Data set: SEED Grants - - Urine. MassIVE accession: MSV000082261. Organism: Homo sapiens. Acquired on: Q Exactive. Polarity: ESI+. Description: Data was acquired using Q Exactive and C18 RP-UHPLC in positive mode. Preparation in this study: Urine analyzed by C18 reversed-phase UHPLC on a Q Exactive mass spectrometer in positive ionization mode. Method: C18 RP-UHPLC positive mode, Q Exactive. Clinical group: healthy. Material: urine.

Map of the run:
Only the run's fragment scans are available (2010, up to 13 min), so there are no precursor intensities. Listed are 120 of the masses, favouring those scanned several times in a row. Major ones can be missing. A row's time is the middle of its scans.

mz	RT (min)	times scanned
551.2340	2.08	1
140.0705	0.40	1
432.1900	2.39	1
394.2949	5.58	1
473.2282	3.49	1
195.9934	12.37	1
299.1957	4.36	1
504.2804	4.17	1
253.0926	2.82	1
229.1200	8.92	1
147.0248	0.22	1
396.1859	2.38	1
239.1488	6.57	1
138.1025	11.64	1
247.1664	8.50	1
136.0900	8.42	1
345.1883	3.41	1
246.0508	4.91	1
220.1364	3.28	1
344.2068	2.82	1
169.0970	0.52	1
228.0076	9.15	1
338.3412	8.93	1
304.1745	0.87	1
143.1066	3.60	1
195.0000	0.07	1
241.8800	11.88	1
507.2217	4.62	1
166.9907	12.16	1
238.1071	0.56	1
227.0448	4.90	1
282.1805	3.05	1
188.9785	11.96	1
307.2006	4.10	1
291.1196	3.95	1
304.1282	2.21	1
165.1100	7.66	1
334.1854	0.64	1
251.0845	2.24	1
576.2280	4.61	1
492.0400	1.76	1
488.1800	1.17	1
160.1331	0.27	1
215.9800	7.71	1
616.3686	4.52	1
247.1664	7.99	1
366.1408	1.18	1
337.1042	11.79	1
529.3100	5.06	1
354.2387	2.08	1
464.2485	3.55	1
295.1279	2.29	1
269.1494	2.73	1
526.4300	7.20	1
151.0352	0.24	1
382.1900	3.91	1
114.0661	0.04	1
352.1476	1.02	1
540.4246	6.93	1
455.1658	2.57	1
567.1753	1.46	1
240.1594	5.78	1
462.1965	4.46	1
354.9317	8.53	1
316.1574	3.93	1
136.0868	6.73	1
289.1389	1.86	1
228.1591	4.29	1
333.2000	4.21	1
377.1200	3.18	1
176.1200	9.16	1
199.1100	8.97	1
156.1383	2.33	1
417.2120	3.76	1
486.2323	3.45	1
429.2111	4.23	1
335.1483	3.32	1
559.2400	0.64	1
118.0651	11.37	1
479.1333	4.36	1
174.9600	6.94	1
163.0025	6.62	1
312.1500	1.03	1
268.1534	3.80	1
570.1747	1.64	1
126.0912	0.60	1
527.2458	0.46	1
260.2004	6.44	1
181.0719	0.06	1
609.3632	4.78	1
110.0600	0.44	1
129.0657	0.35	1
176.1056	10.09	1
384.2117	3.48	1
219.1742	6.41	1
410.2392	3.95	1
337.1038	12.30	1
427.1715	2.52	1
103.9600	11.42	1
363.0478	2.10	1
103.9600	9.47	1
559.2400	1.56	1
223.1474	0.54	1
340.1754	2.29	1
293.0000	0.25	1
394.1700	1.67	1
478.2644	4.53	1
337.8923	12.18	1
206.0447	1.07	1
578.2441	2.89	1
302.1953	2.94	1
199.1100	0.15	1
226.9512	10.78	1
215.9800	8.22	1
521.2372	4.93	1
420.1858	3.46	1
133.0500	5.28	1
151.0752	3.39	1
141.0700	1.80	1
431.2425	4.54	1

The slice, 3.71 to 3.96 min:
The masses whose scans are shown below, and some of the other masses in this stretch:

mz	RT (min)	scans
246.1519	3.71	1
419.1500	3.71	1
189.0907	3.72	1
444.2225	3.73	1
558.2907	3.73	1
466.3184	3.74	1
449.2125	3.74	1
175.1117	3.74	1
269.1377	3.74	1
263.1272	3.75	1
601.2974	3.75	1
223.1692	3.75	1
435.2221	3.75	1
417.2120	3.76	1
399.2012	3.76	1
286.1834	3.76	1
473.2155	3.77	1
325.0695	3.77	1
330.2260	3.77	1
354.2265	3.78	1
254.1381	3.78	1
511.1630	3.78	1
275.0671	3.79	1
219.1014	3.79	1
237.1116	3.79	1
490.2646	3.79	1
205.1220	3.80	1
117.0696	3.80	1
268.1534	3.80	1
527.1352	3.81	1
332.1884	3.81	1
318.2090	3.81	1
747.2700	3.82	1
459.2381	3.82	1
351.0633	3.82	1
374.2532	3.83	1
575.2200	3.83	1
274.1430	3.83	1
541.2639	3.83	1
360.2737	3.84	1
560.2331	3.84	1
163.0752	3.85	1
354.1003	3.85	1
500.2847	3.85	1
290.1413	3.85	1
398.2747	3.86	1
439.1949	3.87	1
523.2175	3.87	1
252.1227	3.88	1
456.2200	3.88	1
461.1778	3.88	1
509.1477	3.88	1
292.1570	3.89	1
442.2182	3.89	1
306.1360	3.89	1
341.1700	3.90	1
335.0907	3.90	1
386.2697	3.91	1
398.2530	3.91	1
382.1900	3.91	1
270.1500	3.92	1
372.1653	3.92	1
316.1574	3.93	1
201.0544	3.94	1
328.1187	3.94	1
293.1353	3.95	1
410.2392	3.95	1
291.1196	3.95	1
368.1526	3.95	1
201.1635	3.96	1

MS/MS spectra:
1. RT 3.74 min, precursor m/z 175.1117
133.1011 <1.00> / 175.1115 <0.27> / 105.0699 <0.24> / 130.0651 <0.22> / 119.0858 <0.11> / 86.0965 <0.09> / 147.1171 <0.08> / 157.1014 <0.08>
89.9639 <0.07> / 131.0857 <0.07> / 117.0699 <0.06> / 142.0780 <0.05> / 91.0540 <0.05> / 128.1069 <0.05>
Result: Ion formula C12H15O+; adduct and structure open. Estimated probability 0.99.
Peaks: m/z 175.1115 C12H15O+ (precursor) | m/z 157.1014 C12H13+ (loss of H2O) | m/z 147.1171 C11H15+ (loss of CO) | m/z 133.1011 C10H13+ (loss of C2H2O) | m/z 131.0857 C10H11+ (loss of C2H4O) | m/z 119.0858 C9H11+ (loss of C3H4O) | m/z 117.0699 C9H9+ (loss of C3H6O) | m/z 105.0699 C8H9+ (loss of C4H6O) | m/z 91.0540 C7H7+ (loss of C5H8O)

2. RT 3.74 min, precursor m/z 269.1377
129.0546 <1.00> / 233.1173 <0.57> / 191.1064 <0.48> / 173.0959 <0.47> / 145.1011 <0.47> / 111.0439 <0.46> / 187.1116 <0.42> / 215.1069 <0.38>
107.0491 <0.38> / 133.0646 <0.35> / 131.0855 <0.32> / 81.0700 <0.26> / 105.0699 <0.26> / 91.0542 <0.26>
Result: Likely formula C14H20O5 ([M+H]+, ion C14H21O5+). Estimated probability 0.81.
Peaks: m/z 233.1173 C14H17O3+ (loss of 2 H2O) | m/z 215.1069 C14H15O2+ (loss of 3 H2O) | m/z 191.1064 C12H15O2+ (loss of C2H6O3) | m/z 187.1116 C13H15O+ | m/z 173.0959 C12H13O+ | m/z 145.1011 C11H13+ | m/z 133.0646 C9H9O+ | m/z 131.0855 C10H11+ | m/z 129.0546 C6H9O3+ | m/z 111.0439 C6H7O2+ | m/z 107.0491 C7H7O+ | m/z 105.0699 C8H9+ | m/z 91.0542 C7H7+ | m/z 81.0700 C6H9+

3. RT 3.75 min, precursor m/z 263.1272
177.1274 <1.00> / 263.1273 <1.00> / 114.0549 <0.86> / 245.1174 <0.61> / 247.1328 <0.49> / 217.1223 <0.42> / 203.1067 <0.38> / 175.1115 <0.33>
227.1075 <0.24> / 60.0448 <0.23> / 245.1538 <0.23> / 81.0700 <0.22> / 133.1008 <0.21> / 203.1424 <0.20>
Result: Ion formula C15H19O4+; adduct and structure open. Estimated probability 1.00.
Peaks: m/z 263.1273 C15H19O4+ (precursor) | m/z 245.1174 C15H17O3+ (loss of H2O) | m/z 227.1075 C15H15O2+ (loss of 2 H2O) | m/z 217.1223 C14H17O2+ (loss of CH2O2) | m/z 203.1067 C13H15O2+ (loss of C2H4O2) | m/z 177.1274 C12H17O+ (loss of C3H2O3) | m/z 175.1115 C12H15O+ (loss of C3H4O3) | m/z 133.1008 C10H13+ | m/z 81.0700 C6H9+

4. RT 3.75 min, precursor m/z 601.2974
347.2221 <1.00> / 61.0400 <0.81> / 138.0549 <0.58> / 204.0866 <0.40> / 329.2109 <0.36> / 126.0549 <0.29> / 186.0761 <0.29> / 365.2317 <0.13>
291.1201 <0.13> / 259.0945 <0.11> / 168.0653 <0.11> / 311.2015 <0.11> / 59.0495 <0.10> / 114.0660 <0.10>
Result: Fragments with one fitting formula: 138.0549 C7H8NO2+, 126.0549 C6H8NO2+, 114.0660 C4H8N3O+, 59.0495 C3H7O+. Candidate ion formulas, none certain: C28H45N2O12+ 0.14.

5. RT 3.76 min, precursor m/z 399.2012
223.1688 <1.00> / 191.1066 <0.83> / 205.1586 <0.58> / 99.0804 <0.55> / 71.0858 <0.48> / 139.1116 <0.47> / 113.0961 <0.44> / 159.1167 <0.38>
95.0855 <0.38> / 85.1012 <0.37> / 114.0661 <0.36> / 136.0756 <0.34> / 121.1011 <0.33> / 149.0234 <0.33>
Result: Ion formula C20H31O8+; adduct and structure open. Estimated probability 0.93.
Peaks: m/z 223.1688 C14H23O2+ | m/z 205.1586 C14H21O+ | m/z 191.1066 C12H15O2+ | m/z 159.1167 C12H15+ | m/z 149.0234 C8H5O3+ | m/z 139.1116 C9H15O+ | m/z 121.1011 C9H13+ | m/z 113.0961 C7H13O+ | m/z 99.0804 C6H11O+ | m/z 95.0855 C7H11+ | m/z 85.1012 C6H13+ | m/z 71.0858 C5H11+

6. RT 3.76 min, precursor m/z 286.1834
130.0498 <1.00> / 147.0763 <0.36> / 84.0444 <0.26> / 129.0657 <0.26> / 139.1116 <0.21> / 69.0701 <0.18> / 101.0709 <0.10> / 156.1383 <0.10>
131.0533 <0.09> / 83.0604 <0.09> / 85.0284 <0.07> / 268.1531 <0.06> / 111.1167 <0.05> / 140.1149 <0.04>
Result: Tentative composition C14H25N2O4+. Estimated probability 0.88. Class: Carboxylic acids and derivatives. The selected precursor is its M+1 isotope peak.

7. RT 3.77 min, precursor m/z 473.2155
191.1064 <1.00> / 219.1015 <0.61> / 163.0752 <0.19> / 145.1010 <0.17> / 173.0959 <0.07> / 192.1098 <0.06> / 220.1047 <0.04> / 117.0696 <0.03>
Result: Ion formula C26H33O8+; adduct and structure open. Estimated probability 0.98. Class: Phenylpropanoic acids.
Peaks: m/z 219.1015 C13H15O3+ | m/z 191.1064 C12H15O2+ | m/z 173.0959 C12H13O+ | m/z 163.0752 C10H11O2+ | m/z 145.1010 C11H13+

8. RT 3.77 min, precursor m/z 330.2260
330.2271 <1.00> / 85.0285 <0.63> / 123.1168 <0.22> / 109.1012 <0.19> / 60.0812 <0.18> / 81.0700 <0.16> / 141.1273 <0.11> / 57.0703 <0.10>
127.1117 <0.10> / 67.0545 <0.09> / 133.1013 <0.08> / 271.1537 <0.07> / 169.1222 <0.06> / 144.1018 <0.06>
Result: CAR 10:1;O, C17H31NO5, [M+H]+; acylcarnitine by its class-specific fragments.
Peaks: m/z 330.2271 C17H32NO5+ (precursor) | m/z 271.1537 C14H23O5+ (loss of C3H9N) | m/z 169.1222 C10H17O2+ | m/z 144.1018 C7H14NO2+ | m/z 141.1273 C9H17O+ | m/z 133.1013 C10H13+ | m/z 127.1117 C8H15O+ | m/z 123.1168 C9H15+ | m/z 109.1012 C8H13+ | m/z 85.0285 C4H5O2+ | m/z 81.0700 C6H9+ | m/z 67.0545 C5H7+ | m/z 60.0812 C3H10N+ | m/z 57.0703 C4H9+

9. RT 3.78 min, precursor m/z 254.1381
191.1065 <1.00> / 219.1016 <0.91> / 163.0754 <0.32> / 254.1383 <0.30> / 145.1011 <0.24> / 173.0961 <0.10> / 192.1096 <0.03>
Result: Best structure, with high confidence: Ibuprofen carboxy acid, CC(Cc1ccc(C(C)C(=O)O)cc1)C(=O)O (C13H16O4, [M+NH4]+). Estimated probability 0.92. Class: Phenylpropanoic acids.
Peaks: m/z 254.1383 C13H20NO4+ (precursor) | m/z 219.1016 C13H15O3+ (loss of H2O + NH3) | m/z 191.1065 C12H15O2+ (loss of CH5NO2) | m/z 173.0961 C12H13O+ | m/z 163.0754 C10H11O2+ (loss of C3H9NO2) | m/z 145.1011 C11H13+
Ranked candidates for C13H16O4 [M+NH4]+: Ibuprofen carboxy acid, CC(Cc1ccc(C(C)C(=O)O)cc1)C(=O)O, p=92% | not listed, p=8%

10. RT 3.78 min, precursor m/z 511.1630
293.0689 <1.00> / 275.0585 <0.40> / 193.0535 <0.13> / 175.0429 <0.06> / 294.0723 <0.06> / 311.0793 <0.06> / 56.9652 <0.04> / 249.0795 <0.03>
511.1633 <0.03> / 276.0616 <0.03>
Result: Candidate ion formulas, none certain: C24H31O10S+ 0.15.

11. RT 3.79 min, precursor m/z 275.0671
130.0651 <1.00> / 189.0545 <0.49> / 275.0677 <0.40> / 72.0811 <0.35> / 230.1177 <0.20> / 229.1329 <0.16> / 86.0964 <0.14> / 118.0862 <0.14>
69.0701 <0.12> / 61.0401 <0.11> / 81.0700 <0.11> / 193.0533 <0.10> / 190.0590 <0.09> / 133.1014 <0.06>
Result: Fragments with one fitting formula: 133.1014 C10H13+, 130.0651 C9H8N+, 81.0700 C6H9+, 72.0811 C4H10N+, 69.0701 C5H9+. Possible markers: 130.0651 (indole methylene).

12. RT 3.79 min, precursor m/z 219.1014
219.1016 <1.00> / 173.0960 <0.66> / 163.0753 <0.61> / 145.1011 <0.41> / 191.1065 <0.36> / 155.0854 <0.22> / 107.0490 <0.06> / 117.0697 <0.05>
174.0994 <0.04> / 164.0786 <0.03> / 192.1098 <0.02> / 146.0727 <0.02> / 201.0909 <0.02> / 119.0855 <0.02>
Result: Ion formula C13H15O3+; adduct and structure open. Estimated probability 1.00. Class: Phenylpropanoic acids.
Peaks: m/z 219.1016 C13H15O3+ (precursor) | m/z 191.1065 C12H15O2+ (loss of CO) | m/z 173.0960 C12H13O+ (loss of CH2O2) | m/z 163.0753 C10H11O2+ (loss of C3H4O) | m/z 155.0854 C12H11+ (loss of CH2O2 + H2O) | m/z 145.1011 C11H13+ (loss of C2H2O3) | m/z 117.0697 C9H9+ | m/z 107.0490 C7H7O+

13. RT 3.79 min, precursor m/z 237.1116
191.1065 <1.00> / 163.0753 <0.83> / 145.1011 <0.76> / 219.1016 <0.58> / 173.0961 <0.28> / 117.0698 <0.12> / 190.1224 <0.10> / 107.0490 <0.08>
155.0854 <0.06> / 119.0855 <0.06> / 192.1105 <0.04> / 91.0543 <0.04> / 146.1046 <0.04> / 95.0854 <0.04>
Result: Likely formula C13H16O4 ([M+H]+, ion C13H17O4+). Estimated probability 0.73.
Peaks: m/z 219.1016 C13H15O3+ (loss of H2O) | m/z 191.1065 C12H15O2+ (loss of CH2O2) | m/z 173.0961 C12H13O+ (loss of CH2O2 + H2O) | m/z 163.0753 C10H11O2+ (loss of C3H6O2) | m/z 155.0854 C12H11+ | m/z 145.1011 C11H13+ (loss of C2H4O4) | m/z 119.0855 C9H11+ | m/z 117.0698 C9H9+ | m/z 107.0490 C7H7O+ | m/z 95.0854 C7H11+ | m/z 91.0543 C7H7+

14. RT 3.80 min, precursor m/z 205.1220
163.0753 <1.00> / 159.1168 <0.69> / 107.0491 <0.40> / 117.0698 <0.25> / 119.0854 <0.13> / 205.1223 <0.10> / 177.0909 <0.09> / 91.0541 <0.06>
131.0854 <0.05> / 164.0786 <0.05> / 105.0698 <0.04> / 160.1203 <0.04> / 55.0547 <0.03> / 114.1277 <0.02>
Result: Ion formula C13H17O2+; adduct and structure open. Estimated probability 1.00. Class: Phenylpropanoic acids.
Peaks: m/z 205.1223 C13H17O2+ (precursor) | m/z 177.0909 C11H13O2+ (loss of C2H4) | m/z 163.0753 C10H11O2+ (loss of C3H6) | m/z 159.1168 C12H15+ (loss of CH2O2) | m/z 131.0854 C10H11+ (loss of C3H6O2) | m/z 119.0854 C9H11+ (loss of C4H6O2) | m/z 117.0698 C9H9+ (loss of C4H8O2) | m/z 107.0491 C7H7O+ (loss of C6H10O) | m/z 91.0541 C7H7+

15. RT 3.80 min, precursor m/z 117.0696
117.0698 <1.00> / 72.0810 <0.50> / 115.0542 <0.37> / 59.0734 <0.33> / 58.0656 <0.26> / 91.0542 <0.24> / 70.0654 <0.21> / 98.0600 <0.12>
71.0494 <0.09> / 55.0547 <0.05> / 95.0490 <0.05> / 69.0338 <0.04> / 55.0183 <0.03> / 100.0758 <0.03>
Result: Fragments with one fitting formula: 115.0542 C9H7+, 91.0542 C7H7+, 55.0547 C4H7+. Possible markers: 91.0542 (benzyl or tropylium).

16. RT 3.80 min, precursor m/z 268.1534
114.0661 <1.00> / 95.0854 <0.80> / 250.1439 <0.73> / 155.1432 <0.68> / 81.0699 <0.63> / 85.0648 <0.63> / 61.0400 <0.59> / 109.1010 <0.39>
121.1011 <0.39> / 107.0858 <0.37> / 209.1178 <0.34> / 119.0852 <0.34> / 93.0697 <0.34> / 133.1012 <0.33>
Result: Tentative composition C14H22NO4+. Estimated probability 0.72.
Peaks: m/z 250.1439 C14H20NO3+ (loss of H2O) | m/z 209.1178 C12H17O3+ (loss of C2H5NO) | m/z 155.1432 C10H19O+ | m/z 133.1012 C10H13+ | m/z 121.1011 C9H13+ | m/z 119.0852 C9H11+ | m/z 109.1010 C8H13+ | m/z 107.0858 C8H11+ | m/z 95.0854 C7H11+ | m/z 93.0697 C7H9+ | m/z 85.0648 C5H9O+ | m/z 81.0699 C6H9+

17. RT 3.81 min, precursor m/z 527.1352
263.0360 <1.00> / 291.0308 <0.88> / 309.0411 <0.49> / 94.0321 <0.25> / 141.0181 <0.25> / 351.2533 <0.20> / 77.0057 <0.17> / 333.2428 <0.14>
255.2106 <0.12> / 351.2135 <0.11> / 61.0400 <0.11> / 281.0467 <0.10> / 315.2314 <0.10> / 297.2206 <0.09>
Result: Candidate ion formulas, none certain: C19H31N2O11S2+ 0.55. Under C19H31N2O11S2+: fragments: 309.0411 C6H17N2O8S2+, 291.0308 C6H15N2O7S2+, 255.2106 C19H27+, 141.0181 C6H5O4+, 94.0321 C2H8NOS+, 77.0057 C2H5OS+.

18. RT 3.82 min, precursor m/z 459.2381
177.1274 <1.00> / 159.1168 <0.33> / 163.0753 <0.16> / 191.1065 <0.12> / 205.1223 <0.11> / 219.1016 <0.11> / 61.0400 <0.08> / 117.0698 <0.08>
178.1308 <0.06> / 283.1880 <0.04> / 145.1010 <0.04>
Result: Tentative composition C26H35O7+. Estimated probability 0.51.
Peaks: m/z 219.1016 C13H15O3+ | m/z 205.1223 C13H17O2+ | m/z 191.1065 C12H15O2+ | m/z 177.1274 C12H17O+ | m/z 163.0753 C10H11O2+ | m/z 159.1168 C12H15+ | m/z 117.0698 C9H9+

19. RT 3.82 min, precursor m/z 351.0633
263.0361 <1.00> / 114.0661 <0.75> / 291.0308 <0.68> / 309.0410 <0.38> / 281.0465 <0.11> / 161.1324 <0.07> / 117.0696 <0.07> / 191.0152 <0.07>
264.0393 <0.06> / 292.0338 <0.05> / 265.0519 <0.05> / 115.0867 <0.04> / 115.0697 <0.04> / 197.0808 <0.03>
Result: Fragments with one fitting formula: 117.0696 C9H9+, 114.0661 C4H8N3O+.

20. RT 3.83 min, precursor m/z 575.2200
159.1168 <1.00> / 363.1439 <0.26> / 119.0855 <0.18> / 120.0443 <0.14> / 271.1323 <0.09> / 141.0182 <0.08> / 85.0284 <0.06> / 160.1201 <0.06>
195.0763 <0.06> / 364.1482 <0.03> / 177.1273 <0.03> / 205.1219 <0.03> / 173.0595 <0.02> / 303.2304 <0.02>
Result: Fragments with one fitting formula: 159.1168 C12H15+, 119.0855 C9H11+, 85.0284 C4H5O2+.

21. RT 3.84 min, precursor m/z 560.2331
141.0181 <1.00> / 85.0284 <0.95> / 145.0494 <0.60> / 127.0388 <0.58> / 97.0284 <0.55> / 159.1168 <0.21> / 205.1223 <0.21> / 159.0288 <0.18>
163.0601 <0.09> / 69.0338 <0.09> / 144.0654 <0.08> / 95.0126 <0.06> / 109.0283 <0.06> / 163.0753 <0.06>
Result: Tentative composition C25H38NO13+. Estimated probability 0.88.
Peaks: m/z 205.1223 C13H17O2+ | m/z 163.0753 C10H11O2+ | m/z 163.0601 C6H11O5+ | m/z 159.1168 C12H15+ | m/z 159.0288 C6H7O5+ | m/z 145.0494 C6H9O4+ | m/z 141.0181 C6H5O4+ | m/z 127.0388 C6H7O3+ | m/z 109.0283 C6H5O2+ | m/z 97.0284 C5H5O2+ | m/z 95.0126 C5H3O2+ | m/z 85.0284 C4H5O2+ | m/z 69.0338 C4H5O+

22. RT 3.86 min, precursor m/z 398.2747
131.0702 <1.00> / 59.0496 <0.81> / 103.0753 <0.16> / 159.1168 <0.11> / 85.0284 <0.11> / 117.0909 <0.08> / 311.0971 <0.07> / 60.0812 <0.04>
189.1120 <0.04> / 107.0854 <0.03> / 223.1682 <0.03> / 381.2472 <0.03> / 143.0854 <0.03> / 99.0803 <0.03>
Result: Likely formula C18H36O8 ([M+NH4]+, ion C18H40NO8+). Estimated probability 0.96. Class: Organooxygen compounds.
Peaks: m/z 159.1168 C12H15+ | m/z 131.0702 C6H11O3+ | m/z 117.0909 C6H13O2+ | m/z 103.0753 C5H11O2+ | m/z 85.0284 C4H5O2+ | m/z 59.0496 C3H7O+
Ranked candidates for C18H36O8 [M+NH4]+: CC(O)COC(C)COC(C)COC(C)COC(C)COC(C)C(=O)O (in silico), p=20% | CC(O)COC(C)COC(C)COC(C)C(=O)OC(C)COC(C)CO, p=3% | not listed, p=77%

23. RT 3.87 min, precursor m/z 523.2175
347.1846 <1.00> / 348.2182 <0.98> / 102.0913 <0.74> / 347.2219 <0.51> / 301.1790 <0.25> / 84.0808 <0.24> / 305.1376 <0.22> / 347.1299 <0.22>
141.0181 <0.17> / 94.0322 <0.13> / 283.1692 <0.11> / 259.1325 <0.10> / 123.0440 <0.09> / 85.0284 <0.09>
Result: Mass differences fit C6H8O6 to 347.1846. Fragments with one fitting formula: 102.0913 C5H12NO+, 85.0284 C4H5O2+, 84.0808 C5H10N+. Possible markers: 84.0808 (lysine or pipecolate immonium).

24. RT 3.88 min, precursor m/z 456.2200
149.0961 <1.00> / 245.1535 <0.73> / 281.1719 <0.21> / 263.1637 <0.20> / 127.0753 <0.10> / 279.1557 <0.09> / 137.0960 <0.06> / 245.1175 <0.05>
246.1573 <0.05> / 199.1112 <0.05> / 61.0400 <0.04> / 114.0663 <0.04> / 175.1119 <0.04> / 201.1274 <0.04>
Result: Likely formula C22H30O9 ([M+NH4]+, ion C22H34NO9+). Estimated probability 0.97. Class: Organooxygen compounds.
Peaks: m/z 263.1637 C16H23O3+ | m/z 245.1535 C16H21O2+ | m/z 245.1175 C15H17O3+ | m/z 199.1112 C14H15O+ | m/z 175.1119 C12H15O+ | m/z 149.0961 C10H13O+ | m/z 137.0960 C9H13O+ | m/z 127.0753 C7H11O2+

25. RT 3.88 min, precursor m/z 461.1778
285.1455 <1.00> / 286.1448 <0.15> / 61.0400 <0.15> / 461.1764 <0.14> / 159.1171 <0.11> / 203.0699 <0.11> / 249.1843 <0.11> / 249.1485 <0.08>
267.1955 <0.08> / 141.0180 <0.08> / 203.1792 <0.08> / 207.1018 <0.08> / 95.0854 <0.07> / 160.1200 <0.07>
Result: Mass differences fit C6H8O6 to 285.1455. Fragments with one fitting formula: 159.1171 C12H15+, 95.0854 C7H11+. Candidate ion formulas, none certain: C19H29N2O11+ 0.15.

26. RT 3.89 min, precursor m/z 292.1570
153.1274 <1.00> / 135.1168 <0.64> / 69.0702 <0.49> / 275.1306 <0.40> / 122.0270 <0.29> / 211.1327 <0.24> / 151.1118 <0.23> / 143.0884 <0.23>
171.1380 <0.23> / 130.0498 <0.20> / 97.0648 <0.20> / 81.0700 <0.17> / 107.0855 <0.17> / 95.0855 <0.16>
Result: Likely formula C13H25NO4S ([M+H]+, ion C13H26NO4S+). Estimated probability 0.98. Class: Carboxylic acids and derivatives.
Peaks: m/z 275.1306 C13H23O4S+ (loss of NH3) | m/z 211.1327 C12H19O3+ | m/z 171.1380 C10H19O2+ | m/z 153.1274 C10H17O+ | m/z 151.1118 C10H15O+ | m/z 143.0884 C8H15S+ | m/z 135.1168 C10H15+ | m/z 130.0498 C5H8NO3+ | m/z 122.0270 C3H8NO2S+ | m/z 107.0855 C8H11+ | m/z 97.0648 C6H9O+ | m/z 95.0855 C7H11+ | m/z 81.0700 C6H9+ | m/z 69.0702 C5H9+
Ranked candidates for C13H25NO4S [M+H]+: CCCCCCCC(CC(=O)O)SCC(N)C(=O)O (in silico), p=17% | not listed, p=83%

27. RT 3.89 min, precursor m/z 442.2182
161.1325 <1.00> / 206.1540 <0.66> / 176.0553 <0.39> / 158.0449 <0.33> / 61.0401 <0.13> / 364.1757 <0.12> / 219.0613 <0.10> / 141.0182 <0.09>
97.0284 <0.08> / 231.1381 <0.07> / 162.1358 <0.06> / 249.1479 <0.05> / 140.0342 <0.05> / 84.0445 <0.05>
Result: Fragments with one fitting formula: 161.1325 C12H17+, 97.0284 C5H5O2+. Candidate ion formulas, none certain: C20H32N3O8+ 0.30.

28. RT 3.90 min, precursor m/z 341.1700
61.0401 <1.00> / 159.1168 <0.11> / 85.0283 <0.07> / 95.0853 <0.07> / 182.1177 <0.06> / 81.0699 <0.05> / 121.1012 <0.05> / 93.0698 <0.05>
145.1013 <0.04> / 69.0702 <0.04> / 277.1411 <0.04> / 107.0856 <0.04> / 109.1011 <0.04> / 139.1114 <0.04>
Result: Tentative composition C19H26NaO4+. This ion alone may not settle the call. Some main peaks are unassigned, so the spectrum may be mixed.

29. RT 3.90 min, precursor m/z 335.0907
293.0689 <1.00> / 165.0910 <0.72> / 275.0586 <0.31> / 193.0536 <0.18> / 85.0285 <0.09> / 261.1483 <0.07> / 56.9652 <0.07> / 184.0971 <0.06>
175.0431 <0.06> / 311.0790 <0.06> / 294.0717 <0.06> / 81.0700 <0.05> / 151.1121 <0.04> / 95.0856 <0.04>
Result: Fragments with one fitting formula: 85.0285 C4H5O2+, 81.0700 C6H9+. Candidate ion formulas, none certain: C12H19N2O7S+ 0.38.

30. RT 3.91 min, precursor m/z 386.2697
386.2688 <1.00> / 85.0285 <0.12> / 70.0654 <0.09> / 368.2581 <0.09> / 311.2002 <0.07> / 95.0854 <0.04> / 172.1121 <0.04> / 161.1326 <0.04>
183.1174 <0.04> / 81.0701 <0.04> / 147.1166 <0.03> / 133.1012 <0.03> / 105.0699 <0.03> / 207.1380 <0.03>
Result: Tentative composition C24H36NO3+. Estimated probability 0.78.
Peaks: m/z 386.2688 C24H36NO3+ (precursor) | m/z 368.2581 C24H34NO2+ (loss of H2O) | m/z 311.2002 C21H27O2+ (loss of C3H9NO) | m/z 207.1380 C13H19O2+ | m/z 183.1174 C14H15+ | m/z 172.1121 C12H14N+ | m/z 161.1326 C12H17+ | m/z 147.1166 C11H15+ | m/z 133.1012 C10H13+ | m/z 105.0699 C8H9+ | m/z 95.0854 C7H11+ | m/z 85.0285 C4H5O2+ | m/z 81.0701 C6H9+ | m/z 70.0654 C4H8N+

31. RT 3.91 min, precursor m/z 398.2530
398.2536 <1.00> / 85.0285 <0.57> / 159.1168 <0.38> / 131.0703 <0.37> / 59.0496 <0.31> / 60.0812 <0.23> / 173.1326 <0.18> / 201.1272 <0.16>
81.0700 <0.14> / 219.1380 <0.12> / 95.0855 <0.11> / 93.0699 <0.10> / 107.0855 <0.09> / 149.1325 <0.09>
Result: CAR 14:3;O2, C21H35NO6, [M+H]+; acylcarnitine by its class-specific fragments.
Peaks: m/z 398.2536 C21H36NO6+ (precursor) | m/z 219.1380 C14H19O2+ | m/z 201.1272 C14H17O+ | m/z 173.1326 C13H17+ | m/z 159.1168 C12H15+ | m/z 149.1325 C11H17+ | m/z 131.0703 C6H11O3+ | m/z 107.0855 C8H11+ | m/z 95.0855 C7H11+ | m/z 93.0699 C7H9+ | m/z 85.0285 C4H5O2+ | m/z 81.0700 C6H9+ | m/z 60.0812 C3H10N+ | m/z 59.0496 C3H7O+

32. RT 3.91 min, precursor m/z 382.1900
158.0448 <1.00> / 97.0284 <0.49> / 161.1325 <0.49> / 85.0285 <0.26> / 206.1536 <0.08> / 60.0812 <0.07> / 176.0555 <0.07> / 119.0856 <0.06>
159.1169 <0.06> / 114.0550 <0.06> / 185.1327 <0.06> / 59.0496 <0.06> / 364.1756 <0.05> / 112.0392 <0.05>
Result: Fragments with one fitting formula: 161.1325 C12H17+, 159.1169 C12H15+, 119.0856 C9H11+, 114.0550 C5H8NO2+, 97.0284 C5H5O2+, 85.0285 C4H5O2+, 60.0812 C3H10N+, 59.0496 C3H7O+. Possible markers: 85.0285 (the acylcarnitine marker). Candidate ion formulas, none certain: C16H32NO7S+ 0.39.

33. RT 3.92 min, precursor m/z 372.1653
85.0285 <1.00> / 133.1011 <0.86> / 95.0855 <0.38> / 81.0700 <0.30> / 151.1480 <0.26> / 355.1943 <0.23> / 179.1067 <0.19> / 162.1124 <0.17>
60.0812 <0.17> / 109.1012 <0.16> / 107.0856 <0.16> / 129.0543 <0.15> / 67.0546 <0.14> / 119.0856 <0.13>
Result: Likely formula C17H22O8 ([M+NH4]+, ion C17H26NO8+). A better scan would help confirm this. Estimated probability 0.83.
Peaks: m/z 179.1067 C11H15O2+ | m/z 162.1124 C7H16NO3+ | m/z 151.1480 C11H19+ | m/z 133.1011 C10H13+ | m/z 129.0543 C6H9O3+ | m/z 119.0856 C9H11+ | m/z 109.1012 C8H13+ | m/z 107.0856 C8H11+ | m/z 95.0855 C7H11+ | m/z 85.0285 C4H5O2+ | m/z 81.0700 C6H9+ | m/z 67.0546 C5H7+

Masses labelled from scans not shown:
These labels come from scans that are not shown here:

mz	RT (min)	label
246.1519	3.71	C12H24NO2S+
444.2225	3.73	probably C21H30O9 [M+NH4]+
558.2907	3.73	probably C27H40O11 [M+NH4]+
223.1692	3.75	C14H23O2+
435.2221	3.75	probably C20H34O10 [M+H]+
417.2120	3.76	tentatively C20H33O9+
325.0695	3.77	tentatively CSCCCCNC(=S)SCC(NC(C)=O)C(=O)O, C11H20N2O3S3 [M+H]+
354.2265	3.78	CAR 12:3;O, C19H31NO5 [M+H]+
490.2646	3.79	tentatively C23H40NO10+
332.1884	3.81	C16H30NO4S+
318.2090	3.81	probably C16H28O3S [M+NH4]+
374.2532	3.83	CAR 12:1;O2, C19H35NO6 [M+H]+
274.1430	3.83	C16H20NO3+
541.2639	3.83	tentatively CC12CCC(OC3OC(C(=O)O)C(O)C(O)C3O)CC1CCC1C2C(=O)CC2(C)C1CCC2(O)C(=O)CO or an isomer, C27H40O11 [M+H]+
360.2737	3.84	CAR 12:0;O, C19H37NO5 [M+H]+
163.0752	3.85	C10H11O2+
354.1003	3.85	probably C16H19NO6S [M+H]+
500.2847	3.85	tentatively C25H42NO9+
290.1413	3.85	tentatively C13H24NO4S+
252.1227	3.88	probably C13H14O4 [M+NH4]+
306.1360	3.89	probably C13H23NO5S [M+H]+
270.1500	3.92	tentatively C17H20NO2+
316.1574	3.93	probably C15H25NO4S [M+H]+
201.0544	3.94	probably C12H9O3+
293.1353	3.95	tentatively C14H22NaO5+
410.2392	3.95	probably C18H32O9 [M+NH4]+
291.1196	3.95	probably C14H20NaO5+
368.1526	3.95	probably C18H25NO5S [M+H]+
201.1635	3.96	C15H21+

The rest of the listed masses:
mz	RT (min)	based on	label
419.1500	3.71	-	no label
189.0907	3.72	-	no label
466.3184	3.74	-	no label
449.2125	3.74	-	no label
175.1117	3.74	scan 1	C12H15O+
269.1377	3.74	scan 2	probably C14H20O5 [M+H]+
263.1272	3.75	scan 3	C15H19O4+
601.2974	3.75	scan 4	no label
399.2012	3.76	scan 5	C20H31O8+
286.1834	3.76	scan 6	perhaps an isotope peak of C14H25N2O4+
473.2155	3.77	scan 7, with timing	probably [2M+H]+ of the molecule that gives 237.1116 (C13H16O4)
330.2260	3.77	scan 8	CAR 10:1;O, C17H31NO5 [M+H]+
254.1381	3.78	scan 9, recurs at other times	Ibuprofen carboxy acid, C13H16O4 [M+NH4]+ (perhaps background, or a peak's tail)
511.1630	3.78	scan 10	no label
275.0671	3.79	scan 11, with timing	probably [M+K]+ of the molecule that gives 237.1116 (C13H16O4)
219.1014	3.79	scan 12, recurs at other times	C13H15O3+ (perhaps background, or a peak's tail)
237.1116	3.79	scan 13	probably C13H16O4 [M+H]+
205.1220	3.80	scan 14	C13H17O2+
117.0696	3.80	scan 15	no label
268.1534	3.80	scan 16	tentatively C14H22NO4+
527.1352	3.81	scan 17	no label
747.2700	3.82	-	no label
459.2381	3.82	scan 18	tentatively C26H35O7+
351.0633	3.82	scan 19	no label
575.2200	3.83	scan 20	no label
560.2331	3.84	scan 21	tentatively C25H38NO13+
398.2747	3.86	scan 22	probably C18H36O8 [M+NH4]+
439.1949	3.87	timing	probably [M+H]+ of the molecule that gives 456.2200 (C22H30O9)
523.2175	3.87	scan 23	no label
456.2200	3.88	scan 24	probably C22H30O9 [M+NH4]+
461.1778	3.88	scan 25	no label
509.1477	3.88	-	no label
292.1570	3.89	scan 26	probably C13H25NO4S [M+H]+
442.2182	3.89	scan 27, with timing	probably [M+2Na-H]+ of the molecule that gives 398.2530 (CAR 14:3;O2)
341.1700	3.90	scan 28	tentatively C19H26NaO4+ (the spectrum may be mixed)
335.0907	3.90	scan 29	no label
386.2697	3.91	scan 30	tentatively C24H36NO3+
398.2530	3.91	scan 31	CAR 14:3;O2, C21H35NO6 [M+H]+
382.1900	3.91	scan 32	no label
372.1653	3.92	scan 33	probably C17H22O8 [M+NH4]+
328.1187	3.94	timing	probably [M+Na]+ of the molecule that gives 306.1360 (C13H23NO5S)

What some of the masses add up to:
- At 3.79 min, 3 masses probably come from one molecule, C13H16O4: 237.1116 [M+H]+, 275.0671 [M+K]+ and 473.2155 [2M+H]+.
- At 3.88 min, 2 masses probably come from one molecule, C22H30O9: 456.2200 [M+NH4]+ and 439.1949 [M+H]+.
- At 3.89 min, 2 masses probably come from one molecule, C13H23NO5S: 306.1360 [M+H]+ and 328.1187 [M+Na]+.
- At 3.91 min, 2 masses probably come from one molecule, CAR 14:3;O2 (C21H35NO6): 398.2530 [M+H]+ and 442.2182 [M+2Na-H]+.